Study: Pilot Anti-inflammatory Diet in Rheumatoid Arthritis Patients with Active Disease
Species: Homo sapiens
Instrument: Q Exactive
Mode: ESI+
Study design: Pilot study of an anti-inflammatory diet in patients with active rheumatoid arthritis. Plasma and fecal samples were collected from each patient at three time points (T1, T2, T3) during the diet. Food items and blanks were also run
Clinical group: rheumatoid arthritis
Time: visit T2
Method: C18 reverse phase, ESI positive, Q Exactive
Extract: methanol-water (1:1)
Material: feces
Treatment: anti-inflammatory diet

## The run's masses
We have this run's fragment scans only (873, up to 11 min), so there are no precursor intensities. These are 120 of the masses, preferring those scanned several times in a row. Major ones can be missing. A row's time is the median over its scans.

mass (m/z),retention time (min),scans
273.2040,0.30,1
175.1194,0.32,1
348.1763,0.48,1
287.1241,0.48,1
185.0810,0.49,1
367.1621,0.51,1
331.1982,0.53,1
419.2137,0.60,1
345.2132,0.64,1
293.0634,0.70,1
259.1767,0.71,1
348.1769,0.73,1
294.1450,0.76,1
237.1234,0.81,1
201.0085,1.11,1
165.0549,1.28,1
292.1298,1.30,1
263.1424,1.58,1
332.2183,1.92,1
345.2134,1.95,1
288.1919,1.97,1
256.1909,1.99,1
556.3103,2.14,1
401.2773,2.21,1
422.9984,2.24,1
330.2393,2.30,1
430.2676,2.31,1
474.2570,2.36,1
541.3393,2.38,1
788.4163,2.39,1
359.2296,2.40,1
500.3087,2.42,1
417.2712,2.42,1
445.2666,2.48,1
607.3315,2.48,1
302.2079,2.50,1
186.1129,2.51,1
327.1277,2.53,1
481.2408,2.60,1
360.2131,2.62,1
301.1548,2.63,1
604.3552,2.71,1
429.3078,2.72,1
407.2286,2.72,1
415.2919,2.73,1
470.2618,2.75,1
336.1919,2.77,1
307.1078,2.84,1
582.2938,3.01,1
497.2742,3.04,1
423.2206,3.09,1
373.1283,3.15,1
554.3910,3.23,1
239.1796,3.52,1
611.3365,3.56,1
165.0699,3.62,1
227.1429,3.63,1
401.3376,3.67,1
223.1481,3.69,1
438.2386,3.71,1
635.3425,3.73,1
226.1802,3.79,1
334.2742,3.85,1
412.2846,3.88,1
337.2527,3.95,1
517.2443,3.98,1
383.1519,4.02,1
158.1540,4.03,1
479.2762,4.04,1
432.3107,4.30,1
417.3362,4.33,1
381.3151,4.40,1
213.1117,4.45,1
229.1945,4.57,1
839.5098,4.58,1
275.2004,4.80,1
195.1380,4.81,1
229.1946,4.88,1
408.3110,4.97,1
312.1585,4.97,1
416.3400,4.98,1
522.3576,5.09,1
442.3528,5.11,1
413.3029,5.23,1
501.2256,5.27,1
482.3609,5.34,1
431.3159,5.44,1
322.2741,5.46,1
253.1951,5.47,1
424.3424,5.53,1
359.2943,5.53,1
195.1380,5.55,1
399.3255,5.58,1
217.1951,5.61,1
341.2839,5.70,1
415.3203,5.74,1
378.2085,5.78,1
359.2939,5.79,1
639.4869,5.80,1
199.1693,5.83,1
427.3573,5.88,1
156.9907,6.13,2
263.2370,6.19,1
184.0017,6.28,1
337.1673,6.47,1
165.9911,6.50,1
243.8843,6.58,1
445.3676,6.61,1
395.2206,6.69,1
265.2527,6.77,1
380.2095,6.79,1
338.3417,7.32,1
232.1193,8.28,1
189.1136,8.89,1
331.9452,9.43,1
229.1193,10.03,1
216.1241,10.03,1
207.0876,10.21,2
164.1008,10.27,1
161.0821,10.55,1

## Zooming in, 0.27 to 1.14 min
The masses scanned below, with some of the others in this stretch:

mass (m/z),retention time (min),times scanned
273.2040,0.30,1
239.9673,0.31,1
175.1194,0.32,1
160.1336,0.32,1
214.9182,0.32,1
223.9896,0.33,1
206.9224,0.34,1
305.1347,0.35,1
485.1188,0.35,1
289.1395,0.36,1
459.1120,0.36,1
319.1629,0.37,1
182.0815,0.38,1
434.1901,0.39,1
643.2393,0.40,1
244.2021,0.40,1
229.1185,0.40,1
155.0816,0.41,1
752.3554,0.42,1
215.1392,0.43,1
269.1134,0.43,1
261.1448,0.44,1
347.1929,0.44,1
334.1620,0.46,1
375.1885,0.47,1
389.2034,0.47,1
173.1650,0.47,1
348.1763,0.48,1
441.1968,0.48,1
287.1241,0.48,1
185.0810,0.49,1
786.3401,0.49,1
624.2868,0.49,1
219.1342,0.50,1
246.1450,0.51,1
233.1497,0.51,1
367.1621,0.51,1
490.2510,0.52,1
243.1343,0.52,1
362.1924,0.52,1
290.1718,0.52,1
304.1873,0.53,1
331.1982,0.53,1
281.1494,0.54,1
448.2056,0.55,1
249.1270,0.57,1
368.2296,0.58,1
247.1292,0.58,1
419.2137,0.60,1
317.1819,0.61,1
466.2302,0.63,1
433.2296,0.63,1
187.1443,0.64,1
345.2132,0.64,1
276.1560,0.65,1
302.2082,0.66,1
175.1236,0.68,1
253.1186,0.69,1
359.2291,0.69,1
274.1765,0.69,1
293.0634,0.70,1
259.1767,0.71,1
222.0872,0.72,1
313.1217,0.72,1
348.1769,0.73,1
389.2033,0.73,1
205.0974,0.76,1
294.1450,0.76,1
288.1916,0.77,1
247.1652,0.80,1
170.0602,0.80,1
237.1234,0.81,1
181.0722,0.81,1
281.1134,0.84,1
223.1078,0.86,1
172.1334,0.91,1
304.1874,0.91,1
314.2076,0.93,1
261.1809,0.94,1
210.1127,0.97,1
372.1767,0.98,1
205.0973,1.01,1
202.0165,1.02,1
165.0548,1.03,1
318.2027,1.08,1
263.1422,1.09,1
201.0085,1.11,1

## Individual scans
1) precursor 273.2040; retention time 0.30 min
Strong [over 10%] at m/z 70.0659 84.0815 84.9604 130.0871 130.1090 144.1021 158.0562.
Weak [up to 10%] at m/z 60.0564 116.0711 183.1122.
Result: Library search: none. Formula: undetermined. Fragments with one fitting formula: 84.0815 C5H10N+, 70.0659 C4H8N+.

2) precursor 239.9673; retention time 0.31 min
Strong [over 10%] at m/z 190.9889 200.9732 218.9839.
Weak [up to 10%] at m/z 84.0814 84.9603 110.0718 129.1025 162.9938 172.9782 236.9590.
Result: Reads as inorganic or metal-containing ion. Estimated probability 0.80.

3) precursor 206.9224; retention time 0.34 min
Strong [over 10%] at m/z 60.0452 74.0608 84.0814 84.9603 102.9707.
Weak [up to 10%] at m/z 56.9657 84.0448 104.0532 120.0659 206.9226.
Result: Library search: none. Formula: undetermined.

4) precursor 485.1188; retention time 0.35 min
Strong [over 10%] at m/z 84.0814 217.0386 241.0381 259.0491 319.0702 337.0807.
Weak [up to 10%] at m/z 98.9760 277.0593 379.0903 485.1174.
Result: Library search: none. Formula: undetermined. Fragments with one fitting formula: 84.0814 C5H10N+.

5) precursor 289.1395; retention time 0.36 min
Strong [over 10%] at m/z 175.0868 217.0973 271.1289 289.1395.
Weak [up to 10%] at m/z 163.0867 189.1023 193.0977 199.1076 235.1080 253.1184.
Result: C12H21N2O6+; most likely C12H20N2O6 as [M+H]+. No structure assigned. Estimated probability 0.95. Likely class: Diazines.
Peaks:
- m/z 289.1395 C12H21N2O6+ precursor
- m/z 271.1289 C12H19N2O5+ (loss of H2O)
- m/z 253.1184 C12H17N2O4+ (loss of 2 H2O)
- m/z 235.1080 C12H15N2O3+ (loss of 3 H2O)
- m/z 217.0973 C12H13N2O2+
- m/z 199.1076 C9H15N2O3+ (loss of C3H6O3)
- m/z 193.0977 C10H13N2O2+
- m/z 189.1023 C11H13N2O+
- m/z 175.0868 C10H11N2O+
- m/z 163.0867 C9H11N2O+
Structure candidates for C12H20N2O6 [M+H]+, most likely first:
- 4-[6-(2,3,4-trihydroxybutyl)pyrazin-2-yl]butane-1,2,3-triol, OCC(O)C(O)Cc1cncc(CC(O)C(O)CO)n1, p=0.09
- 4-[5-(2,3,4-trihydroxybutyl)pyrazin-2-yl]butane-1,2,3-triol, OCC(O)C(O)Cc1cnc(CC(O)C(O)CO)cn1 (in silico), p=0.06
- something else, p=0.85

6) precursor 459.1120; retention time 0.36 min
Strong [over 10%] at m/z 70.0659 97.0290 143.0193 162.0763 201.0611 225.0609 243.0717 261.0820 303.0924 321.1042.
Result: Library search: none. Formula: undetermined. Fragments with one fitting formula: 97.0290 C5H5O2+, 70.0659 C4H8N+.

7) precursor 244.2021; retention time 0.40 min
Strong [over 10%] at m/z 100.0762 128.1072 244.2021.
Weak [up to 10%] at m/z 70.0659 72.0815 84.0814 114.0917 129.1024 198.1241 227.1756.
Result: C12H26N3O2+; most likely C12H25N3O2 as [M+H]+. No structure assigned. Estimated probability 0.97.
Peaks:
- m/z 244.2021 C12H26N3O2+ precursor
- m/z 227.1756 C12H23N2O2+ (loss of NH3)
- m/z 128.1072 C7H14NO+
- m/z 114.0917 C6H12NO+
- m/z 100.0762 C5H10NO+
- m/z 84.0814 C5H10N+
- m/z 70.0659 C4H8N+
Structure candidates for C12H25N3O2 [M+H]+, most likely first:
- CCC(=O)NCCCCNCCCNC(C)=O (in silico), p=0.17
- CCC(=O)NCCCNCCCCNC(C)=O (in silico), p=0.04
- something else, p=0.79

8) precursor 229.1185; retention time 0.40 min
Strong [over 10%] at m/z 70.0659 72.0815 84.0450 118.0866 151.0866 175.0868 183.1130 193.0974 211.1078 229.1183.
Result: Composition C10H17N2O4+; not identified further. This scan alone may not settle the call. Estimated probability 0.97.
Peaks:
- m/z 229.1183 C10H17N2O4+ precursor
- m/z 211.1078 C10H15N2O3+ (loss of H2O)
- m/z 193.0974 C10H13N2O2+ (loss of 2 H2O)
- m/z 183.1130 C9H15N2O2+ (loss of CH2O2)
- m/z 175.0868 C10H11N2O+ (loss of 3 H2O)
- m/z 151.0866 C8H11N2O+ (loss of C2H6O3)
- m/z 118.0866 C5H12NO2+
- m/z 84.0450 C4H6NO+
- m/z 72.0815 C4H10N+
- m/z 70.0659 C4H8N+

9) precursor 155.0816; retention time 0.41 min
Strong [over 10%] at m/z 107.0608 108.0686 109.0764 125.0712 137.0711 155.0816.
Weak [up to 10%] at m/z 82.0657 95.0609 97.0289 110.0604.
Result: Composition C7H11N2O2+; not identified further. Estimated probability 0.99.
Peaks:
- m/z 155.0816 C7H11N2O2+ precursor
- m/z 137.0711 C7H9N2O+ (loss of H2O)
- m/z 125.0712 C6H9N2O+ (loss of CH2O)
- m/z 110.0604 C6H8NO+ (loss of CH3NO)
- m/z 109.0764 C6H9N2+ (loss of CH2O2)
- m/z 108.0686 C6H8N2+•
- m/z 107.0608 C6H7N2+ (loss of CH4O2)

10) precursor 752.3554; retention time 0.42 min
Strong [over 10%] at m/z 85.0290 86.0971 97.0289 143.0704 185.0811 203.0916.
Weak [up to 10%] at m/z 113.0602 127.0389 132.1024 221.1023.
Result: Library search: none. Tentative formulas, best first: C30H58NO20+, score 0.58. Under C30H58NO20+: assigned ions: 221.1023 C9H17O6+, 203.0916 C9H15O5+, 185.0811 C9H13O4+, 143.0704 C7H11O3+, 127.0389 C6H7O3+, 113.0602 C6H9O2+, 97.0289 C5H5O2+, 85.0290 C4H5O2+.

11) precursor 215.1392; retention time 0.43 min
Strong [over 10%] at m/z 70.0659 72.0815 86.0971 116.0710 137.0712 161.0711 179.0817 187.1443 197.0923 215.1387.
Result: Composition C10H19N2O3+; not identified further. Estimated probability 1.00. Likely class: Carboxylic acids and derivatives.
Peaks:
- m/z 215.1387 C10H19N2O3+ precursor
- m/z 187.1443 C9H19N2O2+ (loss of CO)
- m/z 137.0712 C7H9N2O+
- m/z 116.0710 C5H10NO2+ (loss of C5H9NO)
- m/z 86.0971 C5H12N+
- m/z 72.0815 C4H10N+
- m/z 70.0659 C4H8N+

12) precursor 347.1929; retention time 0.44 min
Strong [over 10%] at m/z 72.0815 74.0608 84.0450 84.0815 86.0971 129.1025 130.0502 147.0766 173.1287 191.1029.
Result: C14H27N4O6+; most likely C14H26N4O6 as [M+H]+. No structure assigned. Estimated probability 0.98.
Peaks:
- m/z 191.1029 C7H15N2O4+
- m/z 173.1287 C8H17N2O2+
- m/z 147.0766 C5H11N2O3+
- m/z 130.0502 C5H8NO3+
- m/z 129.1025 C6H13N2O+
- m/z 86.0971 C5H12N+
- m/z 84.0815 C5H10N+
- m/z 84.0450 C4H6NO+
- m/z 74.0608 C3H8NO+
- m/z 72.0815 C4H10N+
Structure candidates for C14H26N4O6 [M+H]+, most likely first:
- CC(NC(=O)C(NC(=O)CN)C(C)C)C(=O)NC(C(=O)O)C(C)O (in silico), p=0.06
- CC(NC(=O)C(NC(=O)C(NC(=O)CN)C(C)C)C(C)O)C(=O)O (in silico), p=0.05
- something else, p=0.89

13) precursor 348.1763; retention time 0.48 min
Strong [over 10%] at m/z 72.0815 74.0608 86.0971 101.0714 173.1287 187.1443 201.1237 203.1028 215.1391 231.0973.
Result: C14H26N3O7+; most likely C14H25N3O7 as [M+H]+. No structure assigned. Estimated probability 0.97.
Peaks:
- m/z 231.0973 C9H15N2O5+
- m/z 215.1391 C10H19N2O3+
- m/z 203.1028 C8H15N2O4+
- m/z 201.1237 C9H17N2O3+
- m/z 187.1443 C9H19N2O2+
- m/z 173.1287 C8H17N2O2+
- m/z 101.0714 C4H9N2O+
- m/z 86.0971 C5H12N+
- m/z 74.0608 C3H8NO+
- m/z 72.0815 C4H10N+

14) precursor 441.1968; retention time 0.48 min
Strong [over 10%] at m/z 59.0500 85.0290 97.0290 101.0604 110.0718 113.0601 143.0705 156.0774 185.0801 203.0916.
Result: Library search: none. Formula: undetermined. Fragments with one fitting formula: 156.0774 C6H10N3O2+, 143.0705 C7H11O3+, 113.0601 C6H9O2+, 110.0718 C5H8N3+, 101.0604 C5H9O2+, 97.0290 C5H5O2+, 85.0290 C4H5O2+, 59.0500 C3H7O+.

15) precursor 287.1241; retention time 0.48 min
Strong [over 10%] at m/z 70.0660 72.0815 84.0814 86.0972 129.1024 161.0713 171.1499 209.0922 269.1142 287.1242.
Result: Ion formula probably C12H19N2O6+. Estimated probability 0.83.
Peaks:
- m/z 287.1242 C12H19N2O6+ precursor
- m/z 269.1142 C12H17N2O5+ (loss of H2O)
- m/z 209.0922 C10H13N2O3+ (loss of C2H6O3)
- m/z 171.1499 C9H19N2O+
- m/z 161.0713 C9H9N2O+
- m/z 129.1024 C6H13N2O+
- m/z 86.0972 C5H12N+
- m/z 84.0814 C5H10N+
- m/z 72.0815 C4H10N+
- m/z 70.0660 C4H8N+

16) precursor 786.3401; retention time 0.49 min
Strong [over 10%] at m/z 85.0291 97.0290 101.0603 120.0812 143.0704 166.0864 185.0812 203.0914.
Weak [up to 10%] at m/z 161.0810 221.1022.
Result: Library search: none. Formula: undetermined. Fragments with one fitting formula: 143.0704 C7H11O3+, 120.0812 C8H10N+, 101.0603 C5H9O2+, 97.0290 C5H5O2+, 85.0291 C4H5O2+.

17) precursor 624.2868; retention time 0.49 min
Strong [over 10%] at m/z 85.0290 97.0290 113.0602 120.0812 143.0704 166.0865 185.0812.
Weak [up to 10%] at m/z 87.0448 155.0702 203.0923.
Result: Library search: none. Tentative formulas, best first: C27H46NO15+, score 0.89. The first would be C27H42O15 as [M+NH4]+. Under C27H46NO15+: assigned ions: 203.0923 C9H15O5+, 185.0812 C9H13O4+, 166.0865 C9H12NO2+, 155.0702 C8H11O3+, 143.0704 C7H11O3+, 113.0602 C6H9O2+, 97.0290 C5H5O2+, 87.0448 C4H7O2+, 85.0290 C4H5O2+.

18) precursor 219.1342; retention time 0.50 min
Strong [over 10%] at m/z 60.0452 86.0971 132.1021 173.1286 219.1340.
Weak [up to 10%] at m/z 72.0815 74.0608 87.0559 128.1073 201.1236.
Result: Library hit: Serylleucine; C9H18N2O4; [M+H]+; CC(C)CC(NC(=O)C(N)CO)C(=O)O. The spectrum does not separate it from Ser-Ile (CCC(C)C(NC(=O)C(N)CO)C(=O)O).
Peaks:
- m/z 219.1340 C9H19N2O4+ precursor
- m/z 201.1236 C9H17N2O3+ (loss of H2O)
- m/z 173.1286 C8H17N2O2+ (loss of CH2O2)
- m/z 132.1021 C6H14NO2+ (loss of C3H5NO2)
- m/z 128.1073 C7H14NO+ (loss of C2H5NO3)
- m/z 87.0559 C3H7N2O+
- m/z 86.0971 C5H12N+
- m/z 74.0608 C3H8NO+
- m/z 72.0815 C4H10N+
- m/z 60.0452 C2H6NO+

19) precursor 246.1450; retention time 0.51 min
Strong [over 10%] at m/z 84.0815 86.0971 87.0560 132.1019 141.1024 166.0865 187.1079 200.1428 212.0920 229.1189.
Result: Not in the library, but it fragments like aspartylleucine (CC(C)CC(NC(=O)C(N)CC(=O)O)C(=O)O) offset by -0.9840 = +HN -O. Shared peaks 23, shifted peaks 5. So [M+H]+ of C10H19N3O4. The scaffold is a hypothesis.
Peaks:
- m/z 229.1189 C10H17N2O4+ (loss of NH3)
- m/z 187.1079 C8H15N2O3+ (loss of C2H5NO)
- m/z 166.0865 C9H12NO2+
- m/z 141.1024 C7H13N2O+
- m/z 132.1019 C6H14NO2+
- m/z 87.0560 C3H7N2O+
- m/z 86.0971 C5H12N+
- m/z 84.0815 C5H10N+

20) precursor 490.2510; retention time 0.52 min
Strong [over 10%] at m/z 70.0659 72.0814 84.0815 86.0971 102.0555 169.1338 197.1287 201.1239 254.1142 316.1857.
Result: C20H36N5O9+; most likely C20H35N5O9 as [M+H]+. No structure assigned. Estimated probability 0.76. Likely class: Polypeptides.
Peaks:
- m/z 254.1142 C11H16N3O4+
- m/z 201.1239 C9H17N2O3+
- m/z 197.1287 C10H17N2O2+
- m/z 169.1338 C9H17N2O+
- m/z 102.0555 C4H8NO2+
- m/z 86.0971 C5H12N+
- m/z 84.0815 C5H10N+
- m/z 72.0814 C4H10N+
- m/z 70.0659 C4H8N+

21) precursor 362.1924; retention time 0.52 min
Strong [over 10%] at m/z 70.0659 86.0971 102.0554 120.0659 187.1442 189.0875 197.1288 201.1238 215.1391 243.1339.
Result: C15H28N3O7+; most likely C15H27N3O7 as [M+H]+. No structure assigned. Estimated probability 0.95.
Peaks:
- m/z 243.1339 C11H19N2O4+
- m/z 215.1391 C10H19N2O3+
- m/z 201.1238 C9H17N2O3+
- m/z 197.1288 C10H17N2O2+
- m/z 189.0875 C7H13N2O4+
- m/z 187.1442 C9H19N2O2+
- m/z 120.0659 C4H10NO3+
- m/z 102.0554 C4H8NO2+
- m/z 86.0971 C5H12N+
- m/z 70.0659 C4H8N+
Structure candidates for C15H27N3O7 [M+H]+, most likely first:
- Ile-Glu-Thr, CCC(C)C(N)C(=O)NC(CCC(=O)O)C(=O)NC(C(=O)O)C(C)O, p=0.25
- Leu-Glu-Thr, CC(C)CC(N)C(=O)NC(CCC(=O)O)C(=O)NC(C(=O)O)C(C)O, p=0.05
- something else, p=0.70

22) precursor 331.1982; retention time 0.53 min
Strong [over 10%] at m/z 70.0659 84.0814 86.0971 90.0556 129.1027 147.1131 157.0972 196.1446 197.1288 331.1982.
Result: Composition C14H27N4O5+; not identified further. Estimated probability 0.99.
Peaks:
- m/z 331.1982 C14H27N4O5+ precursor
- m/z 197.1288 C10H17N2O2+
- m/z 196.1446 C10H18N3O+
- m/z 157.0972 C7H13N2O2+
- m/z 147.1131 C6H15N2O2+
- m/z 129.1027 C6H13N2O+
- m/z 90.0556 C3H8NO2+
- m/z 86.0971 C5H12N+
- m/z 84.0814 C5H10N+
- m/z 70.0659 C4H8N+

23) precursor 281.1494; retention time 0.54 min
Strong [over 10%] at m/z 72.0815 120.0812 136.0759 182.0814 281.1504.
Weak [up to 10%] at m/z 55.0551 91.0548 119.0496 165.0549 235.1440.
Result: Tentative: Val-Tyr (C14H20N2O4, [M+H]+), c1(O)ccc(CC(NC(=O)C(N)C(C)C)C(=O)O)cc1, or a close isomer. The spectrum does not separate it from Tyrosyl-Valine (CC(C)C(NC(=O)C(N)Cc1ccc(O)cc1)C(=O)O).
Peaks:
- m/z 281.1504 C14H21N2O4+ precursor
- m/z 235.1440 C13H19N2O2+ (loss of CH2O2)
- m/z 182.0814 C9H12NO3+ (loss of C5H9NO)
- m/z 165.0549 C9H9O3+
- m/z 136.0759 C8H10NO+
- m/z 119.0496 C8H7O+
- m/z 91.0548 C7H7+
- m/z 72.0815 C4H10N+
- m/z 55.0551 C4H7+

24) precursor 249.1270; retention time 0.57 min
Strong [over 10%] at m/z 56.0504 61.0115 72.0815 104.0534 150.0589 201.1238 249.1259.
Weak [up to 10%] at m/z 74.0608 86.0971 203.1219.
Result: Putatively met-val (C10H20N2O3S, [M+H]+): CSCCC(N)C(=O)NC(C(=O)O)C(C)C.
Peaks:
- m/z 249.1259 C10H21N2O3S+ precursor
- m/z 203.1219 C9H19N2OS+ (loss of CH2O2)
- m/z 201.1238 C9H17N2O3+ (loss of CH4S)
- m/z 104.0534 C4H10NS+
- m/z 86.0971 C5H12N+
- m/z 74.0608 C3H8NO+
- m/z 72.0815 C4H10N+ valine immonium
- m/z 61.0115 C2H5S+
- m/z 56.0504 C3H6N+

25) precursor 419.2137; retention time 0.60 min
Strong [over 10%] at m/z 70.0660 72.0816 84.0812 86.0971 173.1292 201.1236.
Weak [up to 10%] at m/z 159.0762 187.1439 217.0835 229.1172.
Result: C17H31N4O8+; most likely C17H30N4O8 as [M+H]+. No structure assigned. Estimated probability 0.91.
Peaks:
- m/z 217.0835 C8H13N2O5+
- m/z 201.1236 C9H17N2O3+
- m/z 187.1439 C9H19N2O2+
- m/z 173.1292 C8H17N2O2+
- m/z 159.0762 C6H11N2O3+
- m/z 86.0971 C5H12N+
- m/z 84.0812 C5H10N+
- m/z 72.0816 C4H10N+
- m/z 70.0660 C4H8N+

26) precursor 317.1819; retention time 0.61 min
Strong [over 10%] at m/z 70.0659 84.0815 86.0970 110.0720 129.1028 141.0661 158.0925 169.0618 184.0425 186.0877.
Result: C13H25N4O5+; most likely C13H24N4O5 as [M+H]+. No structure assigned. Estimated probability 0.96.
Peaks:
- m/z 186.0877 C7H12N3O3+
- m/z 169.0618 C7H9N2O3+
- m/z 158.0925 C6H12N3O2+
- m/z 141.0661 C6H9N2O2+
- m/z 129.1028 C6H13N2O+
- m/z 110.0720 C5H8N3+
- m/z 86.0970 C5H12N+
- m/z 84.0815 C5H10N+
- m/z 70.0659 C4H8N+

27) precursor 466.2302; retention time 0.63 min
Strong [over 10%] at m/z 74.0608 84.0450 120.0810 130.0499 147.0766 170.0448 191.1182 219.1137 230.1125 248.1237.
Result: C21H32N5O7+; most likely C21H31N5O7 as [M+H]+. No structure assigned. Estimated probability 1.00.
Peaks:
- m/z 248.1237 C9H18N3O5+
- m/z 219.1137 C12H15N2O2+
- m/z 191.1182 C11H15N2O+
- m/z 170.0448 C7H8NO4+
- m/z 147.0766 C5H11N2O3+
- m/z 130.0499 C5H8NO3+
- m/z 120.0810 C8H10N+
- m/z 84.0450 C4H6NO+
- m/z 74.0608 C3H8NO+
Structure candidates for C21H31N5O7 [M+H]+, most likely first:
- CC(N)C(=O)NC(Cc1ccccc1)C(=O)NC(C(=O)NC(CCC(N)=O)C(=O)O)C(C)O (in silico), p=0.09
- CC(NC(=O)C(N)Cc1ccccc1)C(=O)NC(C(=O)NC(CCC(N)=O)C(=O)O)C(C)O (in silico), p=0.05
- something else, p=0.86

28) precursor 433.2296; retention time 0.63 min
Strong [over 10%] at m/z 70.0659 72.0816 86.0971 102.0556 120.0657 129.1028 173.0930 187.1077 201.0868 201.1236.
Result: C18H33N4O8+; most likely C18H32N4O8 as [M+H]+. No structure assigned. Estimated probability 0.93.
Peaks:
- m/z 201.1236 C9H17N2O3+
- m/z 201.0868 C8H13N2O4+
- m/z 187.1077 C8H15N2O3+
- m/z 173.0930 C7H13N2O3+
- m/z 129.1028 C6H13N2O+
- m/z 120.0657 C4H10NO3+
- m/z 102.0556 C4H8NO2+
- m/z 86.0971 C5H12N+
- m/z 72.0816 C4H10N+
- m/z 70.0659 C4H8N+

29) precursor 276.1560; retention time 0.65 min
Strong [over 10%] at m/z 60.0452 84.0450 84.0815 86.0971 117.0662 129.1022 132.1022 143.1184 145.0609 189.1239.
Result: C11H22N3O5+; most likely C11H21N3O5 as [M+H]+. No structure assigned. Estimated probability 0.98.
Peaks:
- m/z 189.1239 C8H17N2O3+ (loss of C3H5NO2)
- m/z 145.0609 C5H9N2O3+
- m/z 143.1184 C7H15N2O+
- m/z 132.1022 C6H14NO2+
- m/z 129.1022 C6H13N2O+
- m/z 117.0662 C4H9N2O2+
- m/z 86.0971 C5H12N+
- m/z 84.0815 C5H10N+
- m/z 84.0450 C4H6NO+
- m/z 60.0452 C2H6NO+
Structure candidates for C11H21N3O5 [M+H]+, most likely first:
- Ser-Gly-Leu, CC(C)CC(NC(=O)CNC(=O)C(N)CO)C(=O)O, p=0.45
- Ser-Gly-Ile, CCC(C)C(NC(=O)CNC(=O)C(N)CO)C(=O)O, p=0.05
- something else, p=0.50

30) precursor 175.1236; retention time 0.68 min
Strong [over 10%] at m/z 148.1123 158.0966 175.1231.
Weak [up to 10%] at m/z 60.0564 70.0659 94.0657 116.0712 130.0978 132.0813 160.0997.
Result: C11H15N2+; most likely C11H14N2 as [M+H]+. No structure assigned. Estimated probability 0.87.
Peaks:
- m/z 175.1231 C11H15N2+ precursor
- m/z 158.0966 C11H12N+ (loss of NH3)
- m/z 148.1123 C10H14N+ (loss of HCN)
- m/z 132.0813 C9H10N+ (loss of C2H5N)
- m/z 94.0657 C6H8N+ (loss of C5H7N)
- m/z 70.0659 C4H8N+

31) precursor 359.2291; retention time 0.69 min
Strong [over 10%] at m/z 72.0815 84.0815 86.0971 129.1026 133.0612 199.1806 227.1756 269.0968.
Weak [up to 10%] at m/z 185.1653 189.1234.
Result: C16H31N4O5+; most likely C16H30N4O5 as [M+H]+. No structure assigned. Estimated probability 0.95.
Peaks:
- m/z 227.1756 C12H23N2O2+
- m/z 199.1806 C11H23N2O+
- m/z 189.1234 C8H17N2O3+
- m/z 185.1653 C10H21N2O+
- m/z 133.0612 C4H9N2O3+
- m/z 129.1026 C6H13N2O+
- m/z 86.0971 C5H12N+
- m/z 84.0815 C5H10N+
- m/z 72.0815 C4H10N+

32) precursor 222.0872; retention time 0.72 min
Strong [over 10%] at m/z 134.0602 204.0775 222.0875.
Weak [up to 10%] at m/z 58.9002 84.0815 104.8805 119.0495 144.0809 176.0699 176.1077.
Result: Composition C10H12N3O3+; not identified further. Estimated probability 0.99.
Peaks:
- m/z 222.0875 C10H12N3O3+ precursor
- m/z 204.0775 C10H10N3O2+ (loss of H2O)
- m/z 134.0602 C8H8NO+ (loss of C2H4N2O2)
- m/z 119.0495 C8H7O+

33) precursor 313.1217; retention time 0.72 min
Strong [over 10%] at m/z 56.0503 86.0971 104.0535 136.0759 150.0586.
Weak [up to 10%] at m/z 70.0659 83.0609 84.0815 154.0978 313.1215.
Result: C14H21N2O4S+; most likely C14H20N2O4S as [M+H]+. No structure assigned. Estimated probability 0.98.
Peaks:
- m/z 313.1215 C14H21N2O4S+ precursor
- m/z 150.0586 C5H12NO2S+
- m/z 136.0759 C8H10NO+
- m/z 104.0535 C4H10NS+
- m/z 86.0971 C5H12N+
- m/z 84.0815 C5H10N+
- m/z 83.0609 C4H7N2+
- m/z 70.0659 C4H8N+
- m/z 56.0503 C3H6N+
Structure candidates for C14H20N2O4S [M+H]+, most likely first:
- Tyr-Met, CSCCC(NC(=O)C(N)Cc1ccc(O)cc1)C(=O)O, p=0.09
- Methionyl-tyrosine, CSCCC(N)C(=O)NC(Cc1ccc(O)cc1)C(=O)O, p=0.09
- something else, p=0.82

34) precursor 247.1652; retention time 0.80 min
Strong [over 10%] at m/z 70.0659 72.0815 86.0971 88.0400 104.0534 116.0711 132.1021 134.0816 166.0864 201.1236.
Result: C11H23N2O4+; most likely C11H22N2O4 as [M+H]+. No structure assigned. Estimated probability 0.95. Likely class: Carboxylic acids and derivatives.
Peaks:
- m/z 201.1236 C9H17N2O3+ (loss of C2H6O)
- m/z 166.0864 C9H12NO2+
- m/z 134.0816 C5H12NO3+
- m/z 132.1021 C6H14NO2+
- m/z 116.0711 C5H10NO2+
- m/z 88.0400 C3H6NO2+
- m/z 86.0971 C5H12N+
- m/z 72.0815 C4H10N+
- m/z 70.0659 C4H8N+

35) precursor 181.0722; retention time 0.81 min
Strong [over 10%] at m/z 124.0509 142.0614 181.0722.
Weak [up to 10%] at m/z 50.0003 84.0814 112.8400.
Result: C7H9N4O2+; most likely C7H8N4O2 as [M+H]+. No structure assigned. Estimated probability 0.98.
Peaks:
- m/z 181.0722 C7H9N4O2+ precursor
- m/z 142.0614 C5H8N3O2+ (loss of C2HN)
- m/z 124.0509 C5H6N3O+ (loss of C2H3NO)
Structure candidates for C7H8N4O2 [M+H]+, most likely first:
- Theophylline, Cn1c(=O)c2[nH]cnc2n(C)c1=O, p=0.38
- Paraxanthine, Cn1c(O)nc2ncn(C)c2c1=O, p=0.20
- 1,9-dimethyl-7H-purine-6,8-dione, Cn1cnc2c([nH]c(=O)n2C)c1=O, p=0.10
- something else, p=0.32

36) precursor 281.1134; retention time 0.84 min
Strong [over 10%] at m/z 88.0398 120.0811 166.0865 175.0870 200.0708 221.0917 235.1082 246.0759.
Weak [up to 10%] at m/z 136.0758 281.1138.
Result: Level 2: Asp-Phe | C13H16N2O5 | [M+H]+ | NC(CC(=O)O)C(=O)NC(Cc1ccccc1)C(=O)O.
Peaks:
- m/z 281.1138 C13H17N2O5+ precursor
- m/z 246.0759 C13H12NO4+ (loss of H2O + NH3)
- m/z 235.1082 C12H15N2O3+ (loss of CH2O2)
- m/z 200.0708 C12H10NO2+
- m/z 175.0870 C10H11N2O+
- m/z 166.0865 C9H12NO2+
- m/z 120.0811 C8H10N+ phenylalanine immonium
- m/z 88.0398 C3H6NO2+

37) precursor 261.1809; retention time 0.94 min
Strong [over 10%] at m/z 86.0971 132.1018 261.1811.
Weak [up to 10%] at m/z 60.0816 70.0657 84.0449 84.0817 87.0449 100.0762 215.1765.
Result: Composition C12H25N2O4+; not identified further. Estimated probability 0.96.
Peaks:
- m/z 261.1811 C12H25N2O4+ precursor
- m/z 215.1765 C11H23N2O2+ (loss of CH2O2)
- m/z 132.1018 C6H14NO2+
- m/z 100.0762 C5H10NO+
- m/z 87.0449 C4H7O2+
- m/z 86.0971 C5H12N+
- m/z 84.0817 C5H10N+
- m/z 84.0449 C4H6NO+
- m/z 70.0657 C4H8N+
- m/z 60.0816 C3H10N+

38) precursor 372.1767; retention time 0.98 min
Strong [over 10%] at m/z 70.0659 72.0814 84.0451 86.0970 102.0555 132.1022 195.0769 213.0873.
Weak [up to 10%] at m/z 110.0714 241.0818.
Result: Composition C16H26N3O7+; not identified further. Estimated probability 1.00.
Peaks:
- m/z 241.0818 C10H13N2O5+
- m/z 213.0873 C9H13N2O4+
- m/z 195.0769 C9H11N2O3+
- m/z 132.1022 C6H14NO2+
- m/z 110.0714 C5H8N3+
- m/z 102.0555 C4H8NO2+
- m/z 86.0970 C5H12N+
- m/z 84.0451 C4H6NO+
- m/z 72.0814 C4H10N+
- m/z 70.0659 C4H8N+
Structure candidates for C16H27N3O8 [M+H-H2O]+, most likely first:
- Glu-Glu-Leu, CC(C)CC(NC(=O)C(CCC(=O)O)NC(=O)C(N)CCC(=O)O)C(=O)O, p=0.10
- Glu-Glu-Ile, CCC(C)C(NC(=O)C(CCC(=O)O)NC(=O)C(N)CCC(=O)O)C(=O)O, p=0.04
- something else, p=0.86

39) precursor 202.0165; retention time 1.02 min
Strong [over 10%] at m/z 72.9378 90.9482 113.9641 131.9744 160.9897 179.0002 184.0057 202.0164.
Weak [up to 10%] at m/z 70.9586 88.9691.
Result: Likely iron adduct ion: FeC6H12NO3+. Estimated probability 0.88.

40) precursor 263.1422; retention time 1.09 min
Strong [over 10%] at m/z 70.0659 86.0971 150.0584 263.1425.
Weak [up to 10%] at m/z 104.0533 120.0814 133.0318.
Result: C11H23N2O3S+; most likely C11H22N2O3S as [M+H]+. No structure assigned. Estimated probability 0.95. Likely class: Carboxylic acids and derivatives.
Peaks:
- m/z 263.1425 C11H23N2O3S+ precursor
- m/z 150.0584 C5H12NO2S+
- m/z 133.0318 C5H9O2S+
- m/z 120.0814 C8H10N+
- m/z 86.0971 C5H12N+
- m/z 70.0659 C4H8N+
Structure candidates for C11H22N2O3S [M+H]+, most likely first:
- Leu-met, CSCCC(NC(=O)C(N)CC(C)C)C(=O)O, p=0.17
- H-Ile-Met-OH, CCC(C)C(N)C(=O)NC(CCSC)C(=O)O, p=0.07
- something else, p=0.76

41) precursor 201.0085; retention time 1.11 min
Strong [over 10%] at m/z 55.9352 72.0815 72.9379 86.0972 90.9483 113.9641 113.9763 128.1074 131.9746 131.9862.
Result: Reads as inorganic or metal-containing ion. Estimated probability 0.80.

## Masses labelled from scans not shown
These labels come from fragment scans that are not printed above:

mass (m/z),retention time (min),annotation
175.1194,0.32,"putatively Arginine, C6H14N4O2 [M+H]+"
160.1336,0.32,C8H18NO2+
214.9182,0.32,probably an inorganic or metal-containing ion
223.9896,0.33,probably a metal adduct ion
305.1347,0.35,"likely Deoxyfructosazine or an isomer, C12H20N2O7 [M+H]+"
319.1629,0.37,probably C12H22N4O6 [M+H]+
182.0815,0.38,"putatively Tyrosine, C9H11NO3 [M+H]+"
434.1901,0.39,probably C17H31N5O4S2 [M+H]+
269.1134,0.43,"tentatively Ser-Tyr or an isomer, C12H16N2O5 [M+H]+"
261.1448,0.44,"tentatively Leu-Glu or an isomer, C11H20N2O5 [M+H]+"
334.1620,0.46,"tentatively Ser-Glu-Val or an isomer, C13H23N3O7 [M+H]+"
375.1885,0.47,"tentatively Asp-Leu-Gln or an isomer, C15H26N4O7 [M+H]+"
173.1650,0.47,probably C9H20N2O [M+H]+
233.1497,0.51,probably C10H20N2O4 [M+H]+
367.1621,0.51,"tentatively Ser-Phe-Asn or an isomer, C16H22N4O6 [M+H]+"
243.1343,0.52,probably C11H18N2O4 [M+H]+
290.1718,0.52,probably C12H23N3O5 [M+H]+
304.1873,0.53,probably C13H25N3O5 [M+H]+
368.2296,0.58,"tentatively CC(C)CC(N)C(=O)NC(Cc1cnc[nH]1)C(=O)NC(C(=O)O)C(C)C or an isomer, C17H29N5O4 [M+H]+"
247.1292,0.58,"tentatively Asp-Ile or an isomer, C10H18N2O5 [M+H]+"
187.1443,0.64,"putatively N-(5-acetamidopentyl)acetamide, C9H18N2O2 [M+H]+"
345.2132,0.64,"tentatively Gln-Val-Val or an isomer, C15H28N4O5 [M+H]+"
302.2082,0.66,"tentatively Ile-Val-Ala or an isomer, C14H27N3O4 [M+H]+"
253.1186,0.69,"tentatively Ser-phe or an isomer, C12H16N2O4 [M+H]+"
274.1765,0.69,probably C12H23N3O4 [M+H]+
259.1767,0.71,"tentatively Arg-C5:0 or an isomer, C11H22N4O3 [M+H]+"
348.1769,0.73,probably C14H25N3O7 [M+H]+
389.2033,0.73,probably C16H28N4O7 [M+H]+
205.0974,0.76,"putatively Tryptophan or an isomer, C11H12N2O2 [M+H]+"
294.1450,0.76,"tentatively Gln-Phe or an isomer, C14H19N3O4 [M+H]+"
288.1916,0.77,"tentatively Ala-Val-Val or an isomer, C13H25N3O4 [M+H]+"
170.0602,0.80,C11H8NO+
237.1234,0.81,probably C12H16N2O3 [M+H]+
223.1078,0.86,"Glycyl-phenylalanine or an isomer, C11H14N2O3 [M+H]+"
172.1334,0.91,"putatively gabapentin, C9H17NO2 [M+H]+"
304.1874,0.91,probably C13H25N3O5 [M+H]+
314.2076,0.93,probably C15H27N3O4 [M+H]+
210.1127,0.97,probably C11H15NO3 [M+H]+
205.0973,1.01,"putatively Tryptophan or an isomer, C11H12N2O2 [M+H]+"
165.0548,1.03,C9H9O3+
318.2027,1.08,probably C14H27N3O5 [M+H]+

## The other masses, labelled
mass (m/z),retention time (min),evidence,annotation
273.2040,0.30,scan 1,unknown
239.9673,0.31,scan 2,probably an inorganic or metal-containing ion
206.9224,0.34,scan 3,unknown
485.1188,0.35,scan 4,unknown
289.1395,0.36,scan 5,probably C12H20N2O6 [M+H]+
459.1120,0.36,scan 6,unknown
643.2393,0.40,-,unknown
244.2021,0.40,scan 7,probably C12H25N3O2 [M+H]+
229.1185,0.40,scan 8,probably C10H17N2O4+
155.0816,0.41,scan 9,C7H11N2O2+
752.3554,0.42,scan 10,unknown
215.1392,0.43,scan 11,C10H19N2O3+
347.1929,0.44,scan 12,probably C14H26N4O6 [M+H]+
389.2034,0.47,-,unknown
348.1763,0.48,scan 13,probably C14H25N3O7 [M+H]+
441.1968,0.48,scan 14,unknown
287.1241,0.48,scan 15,tentatively C12H19N2O6+
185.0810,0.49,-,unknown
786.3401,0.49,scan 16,unknown
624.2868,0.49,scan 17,unknown
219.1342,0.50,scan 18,"putatively Serylleucine or an isomer, C9H18N2O4 [M+H]+"
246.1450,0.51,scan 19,probably C10H19N3O4 [M+H]+
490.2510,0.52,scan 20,probably C20H35N5O9 [M+H]+
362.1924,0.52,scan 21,probably C15H27N3O7 [M+H]+
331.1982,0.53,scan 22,C14H27N4O5+
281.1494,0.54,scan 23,"tentatively Val-Tyr or an isomer, C14H20N2O4 [M+H]+"
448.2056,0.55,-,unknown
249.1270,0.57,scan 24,"putatively met-val, C10H20N2O3S [M+H]+"
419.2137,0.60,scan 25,probably C17H30N4O8 [M+H]+
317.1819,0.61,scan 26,probably C13H24N4O5 [M+H]+
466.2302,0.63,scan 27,probably C21H31N5O7 [M+H]+
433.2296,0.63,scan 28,probably C18H32N4O8 [M+H]+
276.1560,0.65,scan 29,probably C11H21N3O5 [M+H]+
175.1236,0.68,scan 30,probably C11H14N2 [M+H]+
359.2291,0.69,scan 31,probably C16H30N4O5 [M+H]+
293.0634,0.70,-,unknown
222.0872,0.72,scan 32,C10H12N3O3+
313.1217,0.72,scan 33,probably C14H20N2O4S [M+H]+
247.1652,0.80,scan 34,probably C11H22N2O4 [M+H]+
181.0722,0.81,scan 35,probably C7H8N4O2 [M+H]+
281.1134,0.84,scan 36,"putatively Asp-Phe, C13H16N2O5 [M+H]+"
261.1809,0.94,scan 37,C12H25N2O4+
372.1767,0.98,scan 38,C16H26N3O7+
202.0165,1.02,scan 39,probably an iron adduct ion
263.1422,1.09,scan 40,probably C11H22N2O3S [M+H]+
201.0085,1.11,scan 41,probably an inorganic or metal-containing ion